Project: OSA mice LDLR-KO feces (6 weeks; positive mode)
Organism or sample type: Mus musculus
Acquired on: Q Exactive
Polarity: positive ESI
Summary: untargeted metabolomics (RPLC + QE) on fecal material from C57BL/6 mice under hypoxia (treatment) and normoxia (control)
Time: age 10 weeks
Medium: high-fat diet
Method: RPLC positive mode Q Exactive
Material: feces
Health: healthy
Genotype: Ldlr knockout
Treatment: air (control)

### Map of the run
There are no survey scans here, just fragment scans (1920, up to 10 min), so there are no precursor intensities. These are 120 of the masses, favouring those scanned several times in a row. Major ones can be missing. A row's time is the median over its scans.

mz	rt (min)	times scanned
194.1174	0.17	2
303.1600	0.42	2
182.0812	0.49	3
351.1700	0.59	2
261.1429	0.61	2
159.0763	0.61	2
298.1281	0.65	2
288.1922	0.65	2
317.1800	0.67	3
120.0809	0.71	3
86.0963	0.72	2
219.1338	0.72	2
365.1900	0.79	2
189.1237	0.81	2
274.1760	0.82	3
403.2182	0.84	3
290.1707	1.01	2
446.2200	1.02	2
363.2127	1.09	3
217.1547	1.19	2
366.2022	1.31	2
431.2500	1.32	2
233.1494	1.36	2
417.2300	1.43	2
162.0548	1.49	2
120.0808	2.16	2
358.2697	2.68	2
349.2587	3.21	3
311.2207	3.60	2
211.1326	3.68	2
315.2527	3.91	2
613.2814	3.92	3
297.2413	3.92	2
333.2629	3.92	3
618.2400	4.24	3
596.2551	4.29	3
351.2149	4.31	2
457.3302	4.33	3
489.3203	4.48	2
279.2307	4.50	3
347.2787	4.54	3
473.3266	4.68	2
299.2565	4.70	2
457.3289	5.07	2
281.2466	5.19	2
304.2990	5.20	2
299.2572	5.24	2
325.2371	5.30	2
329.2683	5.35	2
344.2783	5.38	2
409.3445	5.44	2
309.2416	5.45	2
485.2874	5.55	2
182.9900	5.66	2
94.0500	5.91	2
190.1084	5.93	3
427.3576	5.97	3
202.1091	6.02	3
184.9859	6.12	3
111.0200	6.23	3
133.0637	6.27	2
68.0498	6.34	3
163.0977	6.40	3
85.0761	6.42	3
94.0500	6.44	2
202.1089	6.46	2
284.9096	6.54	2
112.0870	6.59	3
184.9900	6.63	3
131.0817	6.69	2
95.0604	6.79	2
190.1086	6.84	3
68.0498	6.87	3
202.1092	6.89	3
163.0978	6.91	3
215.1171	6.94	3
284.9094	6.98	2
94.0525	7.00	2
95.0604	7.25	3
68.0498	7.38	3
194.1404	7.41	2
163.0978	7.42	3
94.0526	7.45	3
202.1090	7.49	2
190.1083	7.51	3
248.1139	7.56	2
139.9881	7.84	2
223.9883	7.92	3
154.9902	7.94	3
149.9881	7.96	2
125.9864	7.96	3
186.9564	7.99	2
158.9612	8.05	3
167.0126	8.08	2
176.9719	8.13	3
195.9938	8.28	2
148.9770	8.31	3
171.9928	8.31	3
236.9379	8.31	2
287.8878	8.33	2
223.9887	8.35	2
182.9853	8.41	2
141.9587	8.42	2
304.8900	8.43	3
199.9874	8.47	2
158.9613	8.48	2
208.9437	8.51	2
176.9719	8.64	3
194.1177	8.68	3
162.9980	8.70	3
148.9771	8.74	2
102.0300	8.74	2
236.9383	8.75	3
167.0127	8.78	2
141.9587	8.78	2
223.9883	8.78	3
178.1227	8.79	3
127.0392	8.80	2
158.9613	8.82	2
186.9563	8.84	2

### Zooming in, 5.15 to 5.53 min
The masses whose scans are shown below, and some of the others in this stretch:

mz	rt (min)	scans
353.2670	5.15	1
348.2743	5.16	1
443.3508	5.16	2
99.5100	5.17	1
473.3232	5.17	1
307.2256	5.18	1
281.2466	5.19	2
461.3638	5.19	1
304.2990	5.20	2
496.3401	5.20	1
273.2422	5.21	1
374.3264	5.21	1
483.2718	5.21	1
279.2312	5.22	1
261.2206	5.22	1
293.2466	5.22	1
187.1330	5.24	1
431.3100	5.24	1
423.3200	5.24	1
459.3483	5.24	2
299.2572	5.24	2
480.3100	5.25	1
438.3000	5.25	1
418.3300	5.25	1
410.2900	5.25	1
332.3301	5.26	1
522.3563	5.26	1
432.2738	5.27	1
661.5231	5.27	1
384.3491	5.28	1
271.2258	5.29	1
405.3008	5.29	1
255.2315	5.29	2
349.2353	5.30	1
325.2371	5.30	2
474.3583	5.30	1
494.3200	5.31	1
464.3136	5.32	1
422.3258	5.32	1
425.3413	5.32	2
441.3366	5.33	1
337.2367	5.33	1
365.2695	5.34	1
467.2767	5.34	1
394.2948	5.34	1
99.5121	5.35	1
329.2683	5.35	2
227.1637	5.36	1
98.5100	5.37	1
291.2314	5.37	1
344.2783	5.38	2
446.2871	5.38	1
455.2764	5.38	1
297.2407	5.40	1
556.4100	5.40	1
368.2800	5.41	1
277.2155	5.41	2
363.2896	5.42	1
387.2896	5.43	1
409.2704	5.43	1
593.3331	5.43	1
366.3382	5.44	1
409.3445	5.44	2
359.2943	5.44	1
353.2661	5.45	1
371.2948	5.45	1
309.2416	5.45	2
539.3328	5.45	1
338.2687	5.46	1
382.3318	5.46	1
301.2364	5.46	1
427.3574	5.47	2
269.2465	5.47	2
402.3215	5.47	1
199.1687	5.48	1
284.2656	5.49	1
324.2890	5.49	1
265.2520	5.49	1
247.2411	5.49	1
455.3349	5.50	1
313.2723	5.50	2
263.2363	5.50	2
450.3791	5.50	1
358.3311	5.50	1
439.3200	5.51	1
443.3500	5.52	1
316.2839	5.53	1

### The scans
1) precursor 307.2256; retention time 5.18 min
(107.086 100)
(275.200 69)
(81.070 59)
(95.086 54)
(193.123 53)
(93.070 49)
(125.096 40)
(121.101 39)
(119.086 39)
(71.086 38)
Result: The ion is C19H31O3+. (p = 1.00).
Ranked candidates for C19H30O3 [M+H]+:
CCC=CCC1C(=O)C=CC1CCCCCCCC(=O)OC (0.10)
other (0.90)
Fragment ions:
71.086: C5H11+
81.070: C6H9+
93.070: C7H9+
95.086: C7H11+
107.086: C8H11+
119.086: C9H11+
125.096: C8H13O+
193.123: C12H17O2+
275.200: C18H27O2+ loss of CH4O

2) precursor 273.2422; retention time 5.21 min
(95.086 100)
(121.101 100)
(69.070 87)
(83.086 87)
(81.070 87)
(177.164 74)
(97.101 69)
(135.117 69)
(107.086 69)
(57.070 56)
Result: Likely formula C16H32O3 ([M+H]+, ion C16H33O3+). (p = 0.99). Class: Fatty Acyls.
Fragment ions:
57.070: C4H9+
69.070: C5H9+
81.070: C6H9+
83.086: C6H11+
95.086: C7H11+
97.101: C7H13+
107.086: C8H11+
135.117: C10H15+
177.164: C13H21+

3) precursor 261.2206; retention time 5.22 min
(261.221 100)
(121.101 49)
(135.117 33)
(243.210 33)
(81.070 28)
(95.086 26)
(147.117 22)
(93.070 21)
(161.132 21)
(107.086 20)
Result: The ion is C18H29O+. (p = 1.00).
Fragment ions:
81.070: C6H9+
93.070: C7H9+
95.086: C7H11+
107.086: C8H11+
135.117: C10H15+
147.117: C11H15+
161.132: C12H17+
243.210: C18H27+ loss of H2O
261.221: C18H29O+ precursor

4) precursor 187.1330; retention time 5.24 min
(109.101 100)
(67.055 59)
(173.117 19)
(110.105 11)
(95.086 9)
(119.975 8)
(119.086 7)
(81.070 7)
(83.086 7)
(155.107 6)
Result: Likely formula C10H18O3 ([M+H]+, ion C10H19O3+). (p = 0.98).
Ranked candidates for C10H18O3 [M+H]+:
Methyl 9-oxononanoate, COC(=O)CCCCCCCC=O (0.33)
other (0.67)
Fragment ions:
67.055: C5H7+
81.070: C6H9+
83.086: C6H11+
95.086: C7H11+ loss of C3H8O3
109.101: C8H13+ loss of C2H6O3
119.086: C9H11+
155.107: C9H15O2+ loss of CH4O
173.117: C9H17O3+ loss of CH2

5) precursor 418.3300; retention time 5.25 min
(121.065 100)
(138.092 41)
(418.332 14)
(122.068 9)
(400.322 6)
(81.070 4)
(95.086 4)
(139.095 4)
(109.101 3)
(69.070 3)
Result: Likely formula C26H43NO3 ([M+H]+, ion C26H44NO3+). (p = 0.81). Class: Phenols.
Fragment ions:
81.070: C6H9+
121.065: C8H9O+
138.092: C8H12NO+
400.322: C26H42NO2+ loss of H2O
418.332: C26H44NO3+ precursor

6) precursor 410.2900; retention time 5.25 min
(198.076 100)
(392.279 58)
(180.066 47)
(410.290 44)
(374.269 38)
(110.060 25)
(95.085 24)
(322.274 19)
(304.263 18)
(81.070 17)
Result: The ion is C23H40NO5+. (p = 0.96).
Fragment ions:
81.070: C6H9+
95.085: C7H11+
110.060: C6H8NO+
180.066: C9H10NO3+
198.076: C9H12NO4+
304.263: C20H34NO+
322.274: C20H36NO2+ loss of C3H4O3
374.269: C23H36NO3+ loss of 2 H2O
392.279: C23H38NO4+ loss of H2O
410.290: C23H40NO5+ precursor

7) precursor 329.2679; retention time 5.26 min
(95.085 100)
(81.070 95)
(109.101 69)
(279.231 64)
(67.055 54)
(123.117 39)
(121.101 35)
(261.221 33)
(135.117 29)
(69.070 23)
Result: Likely formula C19H36O4 ([M+H]+, ion C19H37O4+). (p = 0.86).
Fragment ions:
67.055: C5H7+
69.070: C5H9+
81.070: C6H9+
95.085: C7H11+
109.101: C8H13+
123.117: C9H15+
135.117: C10H15+
261.221: C18H29O+
279.231: C18H31O2+

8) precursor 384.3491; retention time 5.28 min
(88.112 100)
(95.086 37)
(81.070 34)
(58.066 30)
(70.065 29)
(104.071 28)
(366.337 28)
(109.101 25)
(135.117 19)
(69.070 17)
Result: Likely formula C23H45NO3 ([M+H]+, ion C23H46NO3+). (p = 0.90).
Fragment ions:
58.066: C3H8N+
69.070: C5H9+
70.065: C4H8N+
81.070: C6H9+
88.112: C5H14N+
95.086: C7H11+
104.071: C4H10NO2+
109.101: C8H13+
135.117: C10H15+
366.337: C23H44NO2+ loss of H2O

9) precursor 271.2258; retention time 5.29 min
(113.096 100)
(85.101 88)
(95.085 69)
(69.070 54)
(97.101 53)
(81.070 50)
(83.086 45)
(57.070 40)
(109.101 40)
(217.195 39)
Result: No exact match. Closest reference: FA 18:1;O2 ([M+H-H2O]+ 297.2424), shifted by -26.0157 (-C2H2). That gives C16H31O3+. The link is tentative.
Fragment ions:
57.070: C4H9+
69.070: C5H9+
81.070: C6H9+
83.086: C6H11+
85.101: C6H13+
95.085: C7H11+
97.101: C7H13+
109.101: C8H13+
113.096: C7H13O+
217.195: C16H25+ loss of 3 H2O

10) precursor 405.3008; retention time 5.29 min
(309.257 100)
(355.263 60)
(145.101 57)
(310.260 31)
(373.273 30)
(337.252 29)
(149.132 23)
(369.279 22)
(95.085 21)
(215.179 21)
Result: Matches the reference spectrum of methyl (3alpha)-3-hydroxy-12-oxocholan-24-oate. Formula C25H40O4, ion [M+H]+, structure COC(=O)CCC(C)C1CCC2C3CCC4CC(O)CCC4(C)C3CC(=O)C12C. Compound class: Steroids and steroid derivatives.
Fragment ions:
95.085: C7H11+
145.101: C11H13+
149.132: C11H17+
215.179: C16H23+
309.257: C23H33+
337.252: C24H33O+
355.263: C24H35O2+
369.279: C25H37O2+ loss of 2 H2O
373.273: C24H37O3+ loss of CH4O

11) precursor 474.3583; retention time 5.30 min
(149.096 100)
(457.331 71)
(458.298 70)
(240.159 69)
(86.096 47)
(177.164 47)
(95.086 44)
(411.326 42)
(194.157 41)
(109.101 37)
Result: The ion is C29H48NO4+. (p = 0.94).
Fragment ions:
95.086: C7H11+
109.101: C8H13+
149.096: C10H13O+
177.164: C13H21+
240.159: C13H22NO3+
411.326: C28H43O2+ loss of CH5NO2
457.331: C29H45O4+ loss of NH3

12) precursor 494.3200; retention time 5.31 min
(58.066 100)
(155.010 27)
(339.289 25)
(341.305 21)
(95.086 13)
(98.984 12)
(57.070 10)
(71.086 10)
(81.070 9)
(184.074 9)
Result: Likely formula C24H48NO7P ([M+H]+, ion C24H49NO7P+). (p = 0.80). Class: Glycerophospholipids. A better scan would help confirm this.
Ranked candidates for C24H48NO7P [M+H]+:
CCCCCCCCC=CCCCCCCCC(=O)OCC(O)COP(=O)(O)OCCNC (in silico) (0.15)
other (0.85)
Fragment ions:
57.070: C4H9+
58.066: C3H8N+
71.086: C5H11+
81.070: C6H9+
95.086: C7H11+
98.984: H4O4P+
155.010: C3H8O5P+
184.074: C5H15NO4P+
339.289: C21H39O3+
341.305: C21H41O3+

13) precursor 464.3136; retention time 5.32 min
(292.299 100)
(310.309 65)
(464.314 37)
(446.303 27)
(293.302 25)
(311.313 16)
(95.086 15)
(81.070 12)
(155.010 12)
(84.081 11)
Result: Likely formula C23H46NO6P ([M+H]+, ion C23H47NO6P+). (p = 0.97). Class: Glycerophospholipids.
Ranked candidates for C23H46NO6P [M+H]+:
CCCCCC=CCC=CCCCCCCCCNCCOP(=O)(O)OCC(O)CO (in silico) (0.13)
other (0.87)
Fragment ions:
81.070: C6H9+
84.081: C5H10N+
95.086: C7H11+
155.010: C3H8O5P+
292.299: C20H38N+
310.309: C20H40NO+
446.303: C23H45NO5P+ loss of H2O
464.314: C23H47NO6P+ precursor

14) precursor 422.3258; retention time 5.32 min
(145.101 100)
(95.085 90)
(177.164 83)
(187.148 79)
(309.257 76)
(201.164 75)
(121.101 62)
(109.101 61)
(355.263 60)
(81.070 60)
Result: Appears at about the same time as scan 10, and the two masses fit one molecule, C25H40O4, as [M+H]+ there and [M+NH4]+ here. The ion is then C25H44NO4+.
Fragment ions:
81.070: C6H9+
95.085: C7H11+
109.101: C8H13+
145.101: C11H13+
177.164: C13H21+
187.148: C14H19+
201.164: C15H21+
309.257: C23H33+
355.263: C24H35O2+

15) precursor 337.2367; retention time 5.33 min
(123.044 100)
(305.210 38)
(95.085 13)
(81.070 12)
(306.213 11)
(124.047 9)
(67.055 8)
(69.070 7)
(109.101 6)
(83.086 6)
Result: Likely formula C20H32O4 ([M+H]+, ion C20H33O4+). (p = 0.99).
Ranked candidates for C20H32O4 [M+H]+:
COC(=O)CCCCCCCCCCCCc1cc(O)cc(O)c1 (in silico) (0.12)
other (0.88)
Fragment ions:
67.055: C5H7+
69.070: C5H9+
81.070: C6H9+
83.086: C6H11+
95.085: C7H11+
109.101: C8H13+
123.044: C7H7O2+
305.210: C19H29O3+ loss of CH4O

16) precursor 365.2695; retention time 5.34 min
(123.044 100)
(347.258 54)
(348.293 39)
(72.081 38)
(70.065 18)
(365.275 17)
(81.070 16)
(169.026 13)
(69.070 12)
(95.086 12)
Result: Precursor loses H2O to 347.258. By mass alone: 95.086 C7H11+, 81.070 C6H9+, 72.081 C4H10N+, 70.065 C4H8N+, 69.070 C5H9+. Often a marker: 70.065 (proline immonium); isomers are possible.

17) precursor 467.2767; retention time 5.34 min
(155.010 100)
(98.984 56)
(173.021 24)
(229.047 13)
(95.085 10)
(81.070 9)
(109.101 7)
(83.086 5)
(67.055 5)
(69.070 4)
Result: The ion is C22H44O8P+. (p = 0.99). Class: Glycerophospholipids.
Fragment ions:
67.055: C5H7+
69.070: C5H9+
81.070: C6H9+
83.086: C6H11+
95.085: C7H11+
98.984: H4O4P+
109.101: C8H13+
155.010: C3H8O5P+
173.021: C3H10O6P+
229.047: C6H14O7P+

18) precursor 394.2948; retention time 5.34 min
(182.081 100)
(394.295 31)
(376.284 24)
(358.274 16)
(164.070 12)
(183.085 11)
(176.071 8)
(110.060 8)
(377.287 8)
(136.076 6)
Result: The ion is C23H40NO4+. (p = 0.90).
Fragment ions:
110.060: C6H8NO+
136.076: C8H10NO+
164.070: C9H10NO2+
176.071: C10H10NO2+
182.081: C9H12NO3+
358.274: C23H36NO2+ loss of 2 H2O
376.284: C23H38NO3+ loss of H2O
394.295: C23H40NO4+ precursor

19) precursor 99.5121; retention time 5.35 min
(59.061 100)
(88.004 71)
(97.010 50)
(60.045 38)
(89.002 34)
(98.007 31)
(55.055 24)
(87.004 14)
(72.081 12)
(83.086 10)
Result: Unassigned.

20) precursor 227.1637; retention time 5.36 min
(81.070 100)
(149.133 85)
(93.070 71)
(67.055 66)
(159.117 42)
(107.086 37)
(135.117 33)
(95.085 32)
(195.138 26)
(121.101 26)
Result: Level 3: related to the [M+H-H2O]+ ion of Dodecanedioic acid, O=C(O)CCCCCCCCCCC(=O)O, with +CH2 (+14.0157 Da). Ion formula C13H23O3+. The link is tentative.
Fragment ions:
67.055: C5H7+
81.070: C6H9+
93.070: C7H9+
95.085: C7H11+
107.086: C8H11+
135.117: C10H15+ loss of C3H8O3
149.133: C11H17+ loss of C2H6O3
159.117: C12H15+

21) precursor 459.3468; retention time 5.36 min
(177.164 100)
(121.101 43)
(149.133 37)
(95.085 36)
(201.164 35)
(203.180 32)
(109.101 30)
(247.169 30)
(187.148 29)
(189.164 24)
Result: Likely formula C29H46O4 ([M+H]+, ion C29H47O4+). (p = 0.95). Class: Prenol lipids.
Fragment ions:
95.085: C7H11+
109.101: C8H13+
149.133: C11H17+
177.164: C13H21+
187.148: C14H19+
189.164: C14H21+
201.164: C15H21+
203.180: C15H23+
247.169: C16H23O2+

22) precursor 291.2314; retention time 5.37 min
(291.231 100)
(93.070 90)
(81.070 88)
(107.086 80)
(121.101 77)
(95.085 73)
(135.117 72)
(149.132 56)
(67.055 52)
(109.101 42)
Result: The ion is C17H32NaO2+. This ion alone may not settle the call. (p = 0.97).
Fragment ions:
67.055: C5H7+
81.070: C6H9+
93.070: C7H9+
95.085: C7H11+
107.086: C8H11+
109.101: C8H13+
135.117: C10H15+
149.132: C11H17+
291.231: C17H32NaO2+ precursor

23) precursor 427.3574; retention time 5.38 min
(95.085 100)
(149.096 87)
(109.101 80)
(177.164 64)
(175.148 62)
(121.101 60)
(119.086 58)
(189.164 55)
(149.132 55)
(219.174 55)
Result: The ion is C29H47O2+. (p = 0.99). Class: Prenol lipids.
Fragment ions:
95.085: C7H11+
109.101: C8H13+
119.086: C9H11+
149.096: C10H13O+
149.132: C11H17+
175.148: C13H19+
177.164: C13H21+
189.164: C14H21+
219.174: C15H23O+

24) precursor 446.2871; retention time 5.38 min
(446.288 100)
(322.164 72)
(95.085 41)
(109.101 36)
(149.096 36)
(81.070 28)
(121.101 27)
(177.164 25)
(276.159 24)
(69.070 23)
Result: Best ion formula, uncertain: C26H40NO5+. (p = 0.86).
Fragment ions:
69.070: C5H9+
81.070: C6H9+
95.085: C7H11+
109.101: C8H13+
149.096: C10H13O+
177.164: C13H21+
276.159: C16H22NO3+
322.164: C17H24NO5+
446.288: C26H40NO5+ precursor

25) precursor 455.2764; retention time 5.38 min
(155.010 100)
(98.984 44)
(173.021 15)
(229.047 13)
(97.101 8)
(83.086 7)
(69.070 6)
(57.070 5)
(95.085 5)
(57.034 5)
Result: Tentatively the lipid LPG O-15:1 (C21H43O8P, [M+H]+). (p = 0.50).
Fragment ions:
57.034: C3H5O+
57.070: C4H9+
69.070: C5H9+
83.086: C6H11+
95.085: C7H11+
97.101: C7H13+
98.984: H4O4P+
155.010: C3H8O5P+
173.021: C3H10O6P+
229.047: C6H14O7P+

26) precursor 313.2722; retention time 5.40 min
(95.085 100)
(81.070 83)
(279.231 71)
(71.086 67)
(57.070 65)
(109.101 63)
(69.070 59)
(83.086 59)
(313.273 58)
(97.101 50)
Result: The ion is C19H37O3+. (p = 1.00).
Fragment ions:
57.070: C4H9+
69.070: C5H9+
71.086: C5H11+
81.070: C6H9+
83.086: C6H11+
95.085: C7H11+
97.101: C7H13+
109.101: C8H13+
279.231: C18H31O2+
313.273: C19H37O3+ precursor

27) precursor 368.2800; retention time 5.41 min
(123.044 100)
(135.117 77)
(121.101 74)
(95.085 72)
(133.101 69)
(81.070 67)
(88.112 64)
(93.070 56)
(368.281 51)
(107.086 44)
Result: The ion is C21H38NO4+. (p = 0.99).
Fragment ions:
81.070: C6H9+
88.112: C5H14N+
93.070: C7H9+
95.085: C7H11+
107.086: C8H11+
123.044: C7H7O2+
133.101: C10H13+
135.117: C10H15+
368.281: C21H38NO4+ precursor

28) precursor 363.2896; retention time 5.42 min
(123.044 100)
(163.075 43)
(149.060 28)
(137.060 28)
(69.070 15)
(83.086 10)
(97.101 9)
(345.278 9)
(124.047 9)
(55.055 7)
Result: The ion is C23H39O3+. (p = 0.99).
Fragment ions:
55.055: C4H7+
69.070: C5H9+
83.086: C6H11+
97.101: C7H13+
123.044: C7H7O2+
137.060: C8H9O2+
149.060: C9H9O2+
163.075: C10H11O2+
345.278: C23H37O2+ loss of H2O

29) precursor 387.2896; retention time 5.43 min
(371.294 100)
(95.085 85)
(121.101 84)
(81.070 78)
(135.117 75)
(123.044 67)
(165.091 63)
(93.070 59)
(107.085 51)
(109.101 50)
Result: The ion is C25H39O3+. (p = 0.94).
Fragment ions:
81.070: C6H9+
93.070: C7H9+
95.085: C7H11+
107.085: C8H11+
109.101: C8H13+
123.044: C7H7O2+
135.117: C10H15+
165.091: C10H13O2+

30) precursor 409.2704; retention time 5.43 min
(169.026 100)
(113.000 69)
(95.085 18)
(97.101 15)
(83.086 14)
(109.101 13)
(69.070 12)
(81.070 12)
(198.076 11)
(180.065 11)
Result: The ion is C25H38NaO3+. This ion alone may not settle the call. (p = 0.92).
Fragment ions:
69.070: C5H9+
81.070: C6H9+
83.086: C6H11+
95.085: C7H11+
97.101: C7H13+
109.101: C8H13+
169.026: C9H6NaO2+

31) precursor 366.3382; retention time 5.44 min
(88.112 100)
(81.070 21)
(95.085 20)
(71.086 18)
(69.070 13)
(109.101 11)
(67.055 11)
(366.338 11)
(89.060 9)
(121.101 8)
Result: Likely formula C23H43NO2 ([M+H]+, ion C23H44NO2+). (p = 0.83).
Ranked candidates for C23H43NO2 [M+H]+:
N-pentyl-11-[(2S,3R)-3-pentyloxiran-2-yl]undec-9-enamide, CCCCCNC(=O)CCCCCCCC=CCC1OC1CCCCC (0.23)
other (0.77)
Fragment ions:
67.055: C5H7+
69.070: C5H9+
71.086: C5H11+
81.070: C6H9+
88.112: C5H14N+
95.085: C7H11+
109.101: C8H13+
366.338: C23H44NO2+ precursor

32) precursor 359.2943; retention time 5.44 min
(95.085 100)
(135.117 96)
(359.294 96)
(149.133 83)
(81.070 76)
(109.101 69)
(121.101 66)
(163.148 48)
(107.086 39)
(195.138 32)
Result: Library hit: Lithocholic acid; C24H40O3; [M+H-H2O]+; CC(CCC(=O)O)C1CCC2C3CCC4CC(O)CCC4(C)C3CCC12C. Belongs to Lipids and lipid-like molecules > Steroids and steroid derivatives.
Fragment ions:
81.070: C6H9+
95.085: C7H11+
107.086: C8H11+
109.101: C8H13+
135.117: C10H15+
149.133: C11H17+
163.148: C12H19+
195.138: C12H19O2+
359.294: C24H39O2+ precursor

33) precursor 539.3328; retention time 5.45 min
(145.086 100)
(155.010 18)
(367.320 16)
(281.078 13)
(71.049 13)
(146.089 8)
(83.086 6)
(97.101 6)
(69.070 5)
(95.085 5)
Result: Best ion formula, uncertain: C26H52O9P+.
Fragment ions:
69.070: C5H9+
71.049: C4H7O+
83.086: C6H11+
95.085: C7H11+
97.101: C7H13+
145.086: C7H13O3+
155.010: C3H8O5P+
281.078: C10H18O7P+
367.320: C23H43O3+

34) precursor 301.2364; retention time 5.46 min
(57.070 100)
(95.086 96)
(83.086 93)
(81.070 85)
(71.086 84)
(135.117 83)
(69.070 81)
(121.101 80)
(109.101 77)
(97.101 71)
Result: Likely formula C17H32O4 ([M+H]+, ion C17H33O4+). A better scan would help confirm this. (p = 0.87).
Fragment ions:
57.070: C4H9+
69.070: C5H9+
71.086: C5H11+
81.070: C6H9+
83.086: C6H11+
95.086: C7H11+
97.101: C7H13+
109.101: C8H13+
135.117: C10H15+

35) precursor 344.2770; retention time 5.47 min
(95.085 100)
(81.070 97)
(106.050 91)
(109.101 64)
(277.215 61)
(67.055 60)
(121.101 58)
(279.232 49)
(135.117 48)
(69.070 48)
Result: Best ion formula, uncertain: C19H38NO4+. (p = 0.55).
Fragment ions:
67.055: C5H7+
69.070: C5H9+
81.070: C6H9+
95.085: C7H11+
106.050: C3H8NO3+
109.101: C8H13+
135.117: C10H15+
277.215: C18H29O2+
279.232: C18H31O2+

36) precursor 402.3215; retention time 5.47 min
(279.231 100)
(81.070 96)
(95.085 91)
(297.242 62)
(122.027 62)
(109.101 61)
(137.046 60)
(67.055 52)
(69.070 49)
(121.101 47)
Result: By mass alone: 109.101 C8H13+, 95.085 C7H11+, 81.070 C6H9+, 69.070 C5H9+, 67.055 C5H7+. Ranked ion formulas (unconfirmed): C22H44NO5+ 0.31.

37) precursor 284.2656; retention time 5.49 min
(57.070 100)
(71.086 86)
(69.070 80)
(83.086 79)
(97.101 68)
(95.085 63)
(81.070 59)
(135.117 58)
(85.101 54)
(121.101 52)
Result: By mass alone: 83.086 C6H11+, 81.070 C6H9+, 71.086 C5H11+, 69.070 C5H9+, 57.070 C4H9+.

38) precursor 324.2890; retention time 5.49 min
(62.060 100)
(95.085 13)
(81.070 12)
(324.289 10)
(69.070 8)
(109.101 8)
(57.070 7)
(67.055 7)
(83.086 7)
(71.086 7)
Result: Tentatively the lipid NAE 18:2 (C20H37NO2, [M+H]+). (p = 0.68).
Fragment ions:
57.070: C4H9+
62.060: C2H8NO+
67.055: C5H7+
69.070: C5H9+
71.086: C5H11+
81.070: C6H9+
83.086: C6H11+
95.085: C7H11+
109.101: C8H13+
324.289: C20H38NO2+ precursor

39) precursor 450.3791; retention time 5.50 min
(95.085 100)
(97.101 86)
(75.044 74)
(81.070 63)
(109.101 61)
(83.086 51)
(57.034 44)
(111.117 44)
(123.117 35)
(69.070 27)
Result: Likely formula C24H48O6 ([M+NH4]+, ion C24H52NO6+). (p = 0.97). Class: Fatty Acyls.
Fragment ions:
57.034: C3H5O+
69.070: C5H9+
75.044: C3H7O2+
81.070: C6H9+
83.086: C6H11+
95.085: C7H11+
97.101: C7H13+
109.101: C8H13+
111.117: C8H15+
123.117: C9H15+

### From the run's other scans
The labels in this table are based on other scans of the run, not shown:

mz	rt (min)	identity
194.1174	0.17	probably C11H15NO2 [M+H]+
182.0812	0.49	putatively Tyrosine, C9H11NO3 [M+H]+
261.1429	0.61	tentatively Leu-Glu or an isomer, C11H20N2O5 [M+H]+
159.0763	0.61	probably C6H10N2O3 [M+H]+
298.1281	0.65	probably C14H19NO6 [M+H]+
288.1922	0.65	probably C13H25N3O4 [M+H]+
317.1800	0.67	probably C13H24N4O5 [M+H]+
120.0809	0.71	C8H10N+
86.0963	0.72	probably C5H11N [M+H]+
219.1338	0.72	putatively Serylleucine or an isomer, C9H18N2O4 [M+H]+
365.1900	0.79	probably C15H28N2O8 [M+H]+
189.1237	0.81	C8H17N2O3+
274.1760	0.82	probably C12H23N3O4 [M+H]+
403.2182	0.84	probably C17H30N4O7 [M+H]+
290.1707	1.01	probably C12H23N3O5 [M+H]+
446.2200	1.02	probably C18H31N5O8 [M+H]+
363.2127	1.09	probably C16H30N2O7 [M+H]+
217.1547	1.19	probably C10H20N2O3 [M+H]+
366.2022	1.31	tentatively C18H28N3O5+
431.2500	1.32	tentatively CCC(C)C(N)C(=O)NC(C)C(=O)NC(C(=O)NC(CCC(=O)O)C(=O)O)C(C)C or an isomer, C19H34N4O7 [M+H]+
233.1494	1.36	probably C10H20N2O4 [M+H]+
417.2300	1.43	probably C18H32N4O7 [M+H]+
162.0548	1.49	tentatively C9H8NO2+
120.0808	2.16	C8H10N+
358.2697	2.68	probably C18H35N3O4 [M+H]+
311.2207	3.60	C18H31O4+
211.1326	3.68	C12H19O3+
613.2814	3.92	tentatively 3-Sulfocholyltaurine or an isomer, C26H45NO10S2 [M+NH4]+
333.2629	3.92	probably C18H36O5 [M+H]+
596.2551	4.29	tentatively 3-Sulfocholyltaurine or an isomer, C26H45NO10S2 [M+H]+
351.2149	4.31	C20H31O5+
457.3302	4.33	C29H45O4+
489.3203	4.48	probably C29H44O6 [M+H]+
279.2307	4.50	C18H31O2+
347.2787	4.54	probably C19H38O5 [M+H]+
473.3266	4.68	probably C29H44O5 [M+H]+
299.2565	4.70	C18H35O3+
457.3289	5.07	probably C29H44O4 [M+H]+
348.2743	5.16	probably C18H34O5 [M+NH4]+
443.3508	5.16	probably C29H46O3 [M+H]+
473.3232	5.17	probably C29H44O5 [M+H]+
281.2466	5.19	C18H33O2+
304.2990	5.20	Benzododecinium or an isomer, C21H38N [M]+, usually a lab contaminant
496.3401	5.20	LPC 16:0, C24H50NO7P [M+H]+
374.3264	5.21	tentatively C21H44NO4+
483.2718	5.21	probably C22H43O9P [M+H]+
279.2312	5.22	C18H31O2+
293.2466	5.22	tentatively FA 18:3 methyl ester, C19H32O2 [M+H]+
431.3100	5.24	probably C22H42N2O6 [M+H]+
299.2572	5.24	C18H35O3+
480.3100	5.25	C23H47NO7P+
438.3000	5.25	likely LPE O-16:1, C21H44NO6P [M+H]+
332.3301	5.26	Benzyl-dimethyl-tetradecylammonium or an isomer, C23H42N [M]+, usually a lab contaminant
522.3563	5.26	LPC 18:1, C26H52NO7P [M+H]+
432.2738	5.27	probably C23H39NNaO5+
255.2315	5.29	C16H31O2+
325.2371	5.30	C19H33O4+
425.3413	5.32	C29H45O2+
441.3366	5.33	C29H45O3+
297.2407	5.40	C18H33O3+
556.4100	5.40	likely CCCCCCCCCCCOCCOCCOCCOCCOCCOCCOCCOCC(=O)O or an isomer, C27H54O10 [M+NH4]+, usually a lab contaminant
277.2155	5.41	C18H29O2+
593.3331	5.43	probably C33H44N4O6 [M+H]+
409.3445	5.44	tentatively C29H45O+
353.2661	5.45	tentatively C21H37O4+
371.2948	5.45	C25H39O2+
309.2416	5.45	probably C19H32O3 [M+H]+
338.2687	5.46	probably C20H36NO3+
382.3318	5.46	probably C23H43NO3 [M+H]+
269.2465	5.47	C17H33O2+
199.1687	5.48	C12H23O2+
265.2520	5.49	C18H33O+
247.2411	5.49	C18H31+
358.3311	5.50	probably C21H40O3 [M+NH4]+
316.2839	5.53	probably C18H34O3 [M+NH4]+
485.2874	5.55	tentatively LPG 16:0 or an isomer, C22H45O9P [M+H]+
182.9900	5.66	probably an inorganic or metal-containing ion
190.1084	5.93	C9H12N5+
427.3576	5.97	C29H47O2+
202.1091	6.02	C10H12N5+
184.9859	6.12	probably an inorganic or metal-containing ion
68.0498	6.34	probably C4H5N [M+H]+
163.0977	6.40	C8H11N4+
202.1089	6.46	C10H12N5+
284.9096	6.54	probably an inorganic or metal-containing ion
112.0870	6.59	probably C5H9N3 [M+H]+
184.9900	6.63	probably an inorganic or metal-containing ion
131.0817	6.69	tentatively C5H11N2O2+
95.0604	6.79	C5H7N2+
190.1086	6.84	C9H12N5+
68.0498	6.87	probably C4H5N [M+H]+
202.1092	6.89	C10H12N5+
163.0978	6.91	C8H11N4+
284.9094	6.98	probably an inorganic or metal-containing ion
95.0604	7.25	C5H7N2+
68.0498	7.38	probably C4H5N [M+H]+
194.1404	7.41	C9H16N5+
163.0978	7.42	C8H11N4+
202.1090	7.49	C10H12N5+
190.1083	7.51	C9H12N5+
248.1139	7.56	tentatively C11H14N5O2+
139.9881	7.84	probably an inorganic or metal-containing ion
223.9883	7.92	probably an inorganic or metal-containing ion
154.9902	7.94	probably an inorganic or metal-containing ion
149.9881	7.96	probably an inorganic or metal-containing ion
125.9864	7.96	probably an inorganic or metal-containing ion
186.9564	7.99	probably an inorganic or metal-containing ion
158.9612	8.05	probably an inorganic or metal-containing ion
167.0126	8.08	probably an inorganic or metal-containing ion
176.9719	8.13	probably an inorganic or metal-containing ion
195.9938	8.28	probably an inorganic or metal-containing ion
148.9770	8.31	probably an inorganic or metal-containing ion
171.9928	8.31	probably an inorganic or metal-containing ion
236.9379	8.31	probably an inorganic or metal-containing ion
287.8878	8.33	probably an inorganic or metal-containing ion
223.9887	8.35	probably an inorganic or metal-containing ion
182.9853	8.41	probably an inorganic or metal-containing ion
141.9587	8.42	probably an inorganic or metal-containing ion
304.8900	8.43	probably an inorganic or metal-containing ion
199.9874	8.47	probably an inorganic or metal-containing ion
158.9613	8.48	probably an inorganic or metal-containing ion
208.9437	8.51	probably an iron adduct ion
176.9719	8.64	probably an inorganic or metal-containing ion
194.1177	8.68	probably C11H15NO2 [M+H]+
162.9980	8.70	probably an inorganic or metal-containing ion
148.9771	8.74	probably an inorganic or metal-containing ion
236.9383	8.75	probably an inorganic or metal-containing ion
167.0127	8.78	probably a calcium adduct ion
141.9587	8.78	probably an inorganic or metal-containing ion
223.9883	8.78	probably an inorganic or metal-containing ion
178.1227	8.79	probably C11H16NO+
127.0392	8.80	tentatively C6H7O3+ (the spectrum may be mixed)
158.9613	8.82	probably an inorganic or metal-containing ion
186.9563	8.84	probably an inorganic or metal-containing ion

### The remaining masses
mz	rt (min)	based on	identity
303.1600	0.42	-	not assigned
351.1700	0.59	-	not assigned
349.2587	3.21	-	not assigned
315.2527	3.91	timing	probably [M+H-H2O]+ of the molecule that gives 333.2629 (C18H36O5)
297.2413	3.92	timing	probably [M+H-2H2O]+ of the molecule that gives 333.2629 (C18H36O5)
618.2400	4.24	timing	probably [M+Na]+ of the molecule that gives 596.2551 (tentatively 3-Sulfocholyltaurine or an isomer)
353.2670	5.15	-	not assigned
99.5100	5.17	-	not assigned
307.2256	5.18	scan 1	C19H31O3+
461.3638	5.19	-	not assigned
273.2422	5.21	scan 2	probably C16H32O3 [M+H]+
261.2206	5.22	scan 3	C18H29O+
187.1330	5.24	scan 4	probably C10H18O3 [M+H]+
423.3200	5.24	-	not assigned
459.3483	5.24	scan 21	probably C29H46O4 [M+H]+
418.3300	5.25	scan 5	probably C26H43NO3 [M+H]+
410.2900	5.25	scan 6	C23H40NO5+
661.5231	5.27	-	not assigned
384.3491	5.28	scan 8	probably C23H45NO3 [M+H]+
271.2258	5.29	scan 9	C16H31O3+
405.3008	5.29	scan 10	putatively methyl (3alpha)-3-hydroxy-12-oxocholan-24-oate, C25H40O4 [M+H]+
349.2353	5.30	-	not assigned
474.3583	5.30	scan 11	C29H48NO4+
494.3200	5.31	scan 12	probably C24H48NO7P [M+H]+
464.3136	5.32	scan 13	probably C23H46NO6P [M+H]+
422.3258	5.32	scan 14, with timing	probably [M+NH4]+ of the molecule that gives 405.3008 (C25H40O4)
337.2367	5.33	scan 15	probably C20H32O4 [M+H]+
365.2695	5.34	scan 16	not assigned
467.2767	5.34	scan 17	C22H44O8P+
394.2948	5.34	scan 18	C23H40NO4+
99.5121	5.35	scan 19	not assigned
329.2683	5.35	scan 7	probably C19H36O4 [M+H]+
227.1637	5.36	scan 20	C13H23O3+
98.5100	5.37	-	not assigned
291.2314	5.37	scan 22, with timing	probably C17H32NaO2+, though it may just be [M+H-H2O]+ of the molecule that gives 309.2416 (C19H32O3)
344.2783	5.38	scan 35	tentatively C19H38NO4+
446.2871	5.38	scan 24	tentatively C26H40NO5+
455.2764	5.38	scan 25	tentatively LPG O-15:1, C21H43O8P [M+H]+
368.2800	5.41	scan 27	C21H38NO4+
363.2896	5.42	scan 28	C23H39O3+
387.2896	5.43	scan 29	C25H39O3+
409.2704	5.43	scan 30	probably C25H38NaO3+
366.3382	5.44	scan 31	probably C23H43NO2 [M+H]+
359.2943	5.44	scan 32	putatively Lithocholic acid, C24H40O3 [M+H-H2O]+
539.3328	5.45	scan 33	tentatively C26H52O9P+
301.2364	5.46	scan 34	probably C17H32O4 [M+H]+
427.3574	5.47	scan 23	C29H47O2+
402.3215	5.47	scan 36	not assigned
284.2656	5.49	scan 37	not assigned
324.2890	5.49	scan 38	tentatively NAE 18:2, C20H37NO2 [M+H]+
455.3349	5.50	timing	probably [M+Na]+ of the molecule that gives 450.3791 (C24H48O6)
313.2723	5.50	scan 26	C19H37O3+
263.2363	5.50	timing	probably [M+H-2H2O]+ of the molecule that gives 316.2839 (C18H34O3)
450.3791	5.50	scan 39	probably C24H48O6 [M+NH4]+
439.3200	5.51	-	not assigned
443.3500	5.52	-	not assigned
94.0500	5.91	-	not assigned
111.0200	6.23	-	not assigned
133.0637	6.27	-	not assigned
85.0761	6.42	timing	probably [M+NH4]+ of the molecule that gives 68.0498 (C4H5N)
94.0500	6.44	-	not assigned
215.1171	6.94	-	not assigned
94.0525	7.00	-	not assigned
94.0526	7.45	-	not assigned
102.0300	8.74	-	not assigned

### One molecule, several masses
- At 3.92 min, 3 masses probably come from one molecule, C18H36O5: 333.2629 [M+H]+, 315.2527 [M+H-H2O]+ and 297.2413 [M+H-2H2O]+.
- At 4.29 min, 2 masses probably come from one molecule, tentatively 3-Sulfocholyltaurine or an isomer (C26H45NO10S2): 596.2551 [M+H]+ and 618.2400 [M+Na]+.
- At 5.29 min, 2 masses probably come from one molecule, putatively methyl (3alpha)-3-hydroxy-12-oxocholan-24-oate (C25H40O4): 405.3008 [M+H]+ and 422.3258 [M+NH4]+.
- At 5.50 min, 2 masses probably come from one molecule, C24H48O6: 450.3791 [M+NH4]+ and 455.3349 [M+Na]+.
- At 5.53 min, 2 masses probably come from one molecule, C18H34O3: 316.2839 [M+NH4]+ and 263.2363 [M+H-2H2O]+.
- At 6.34 min, 2 masses probably come from one molecule, C4H5N: 68.0498 [M+H]+ and 85.0761 [M+NH4]+.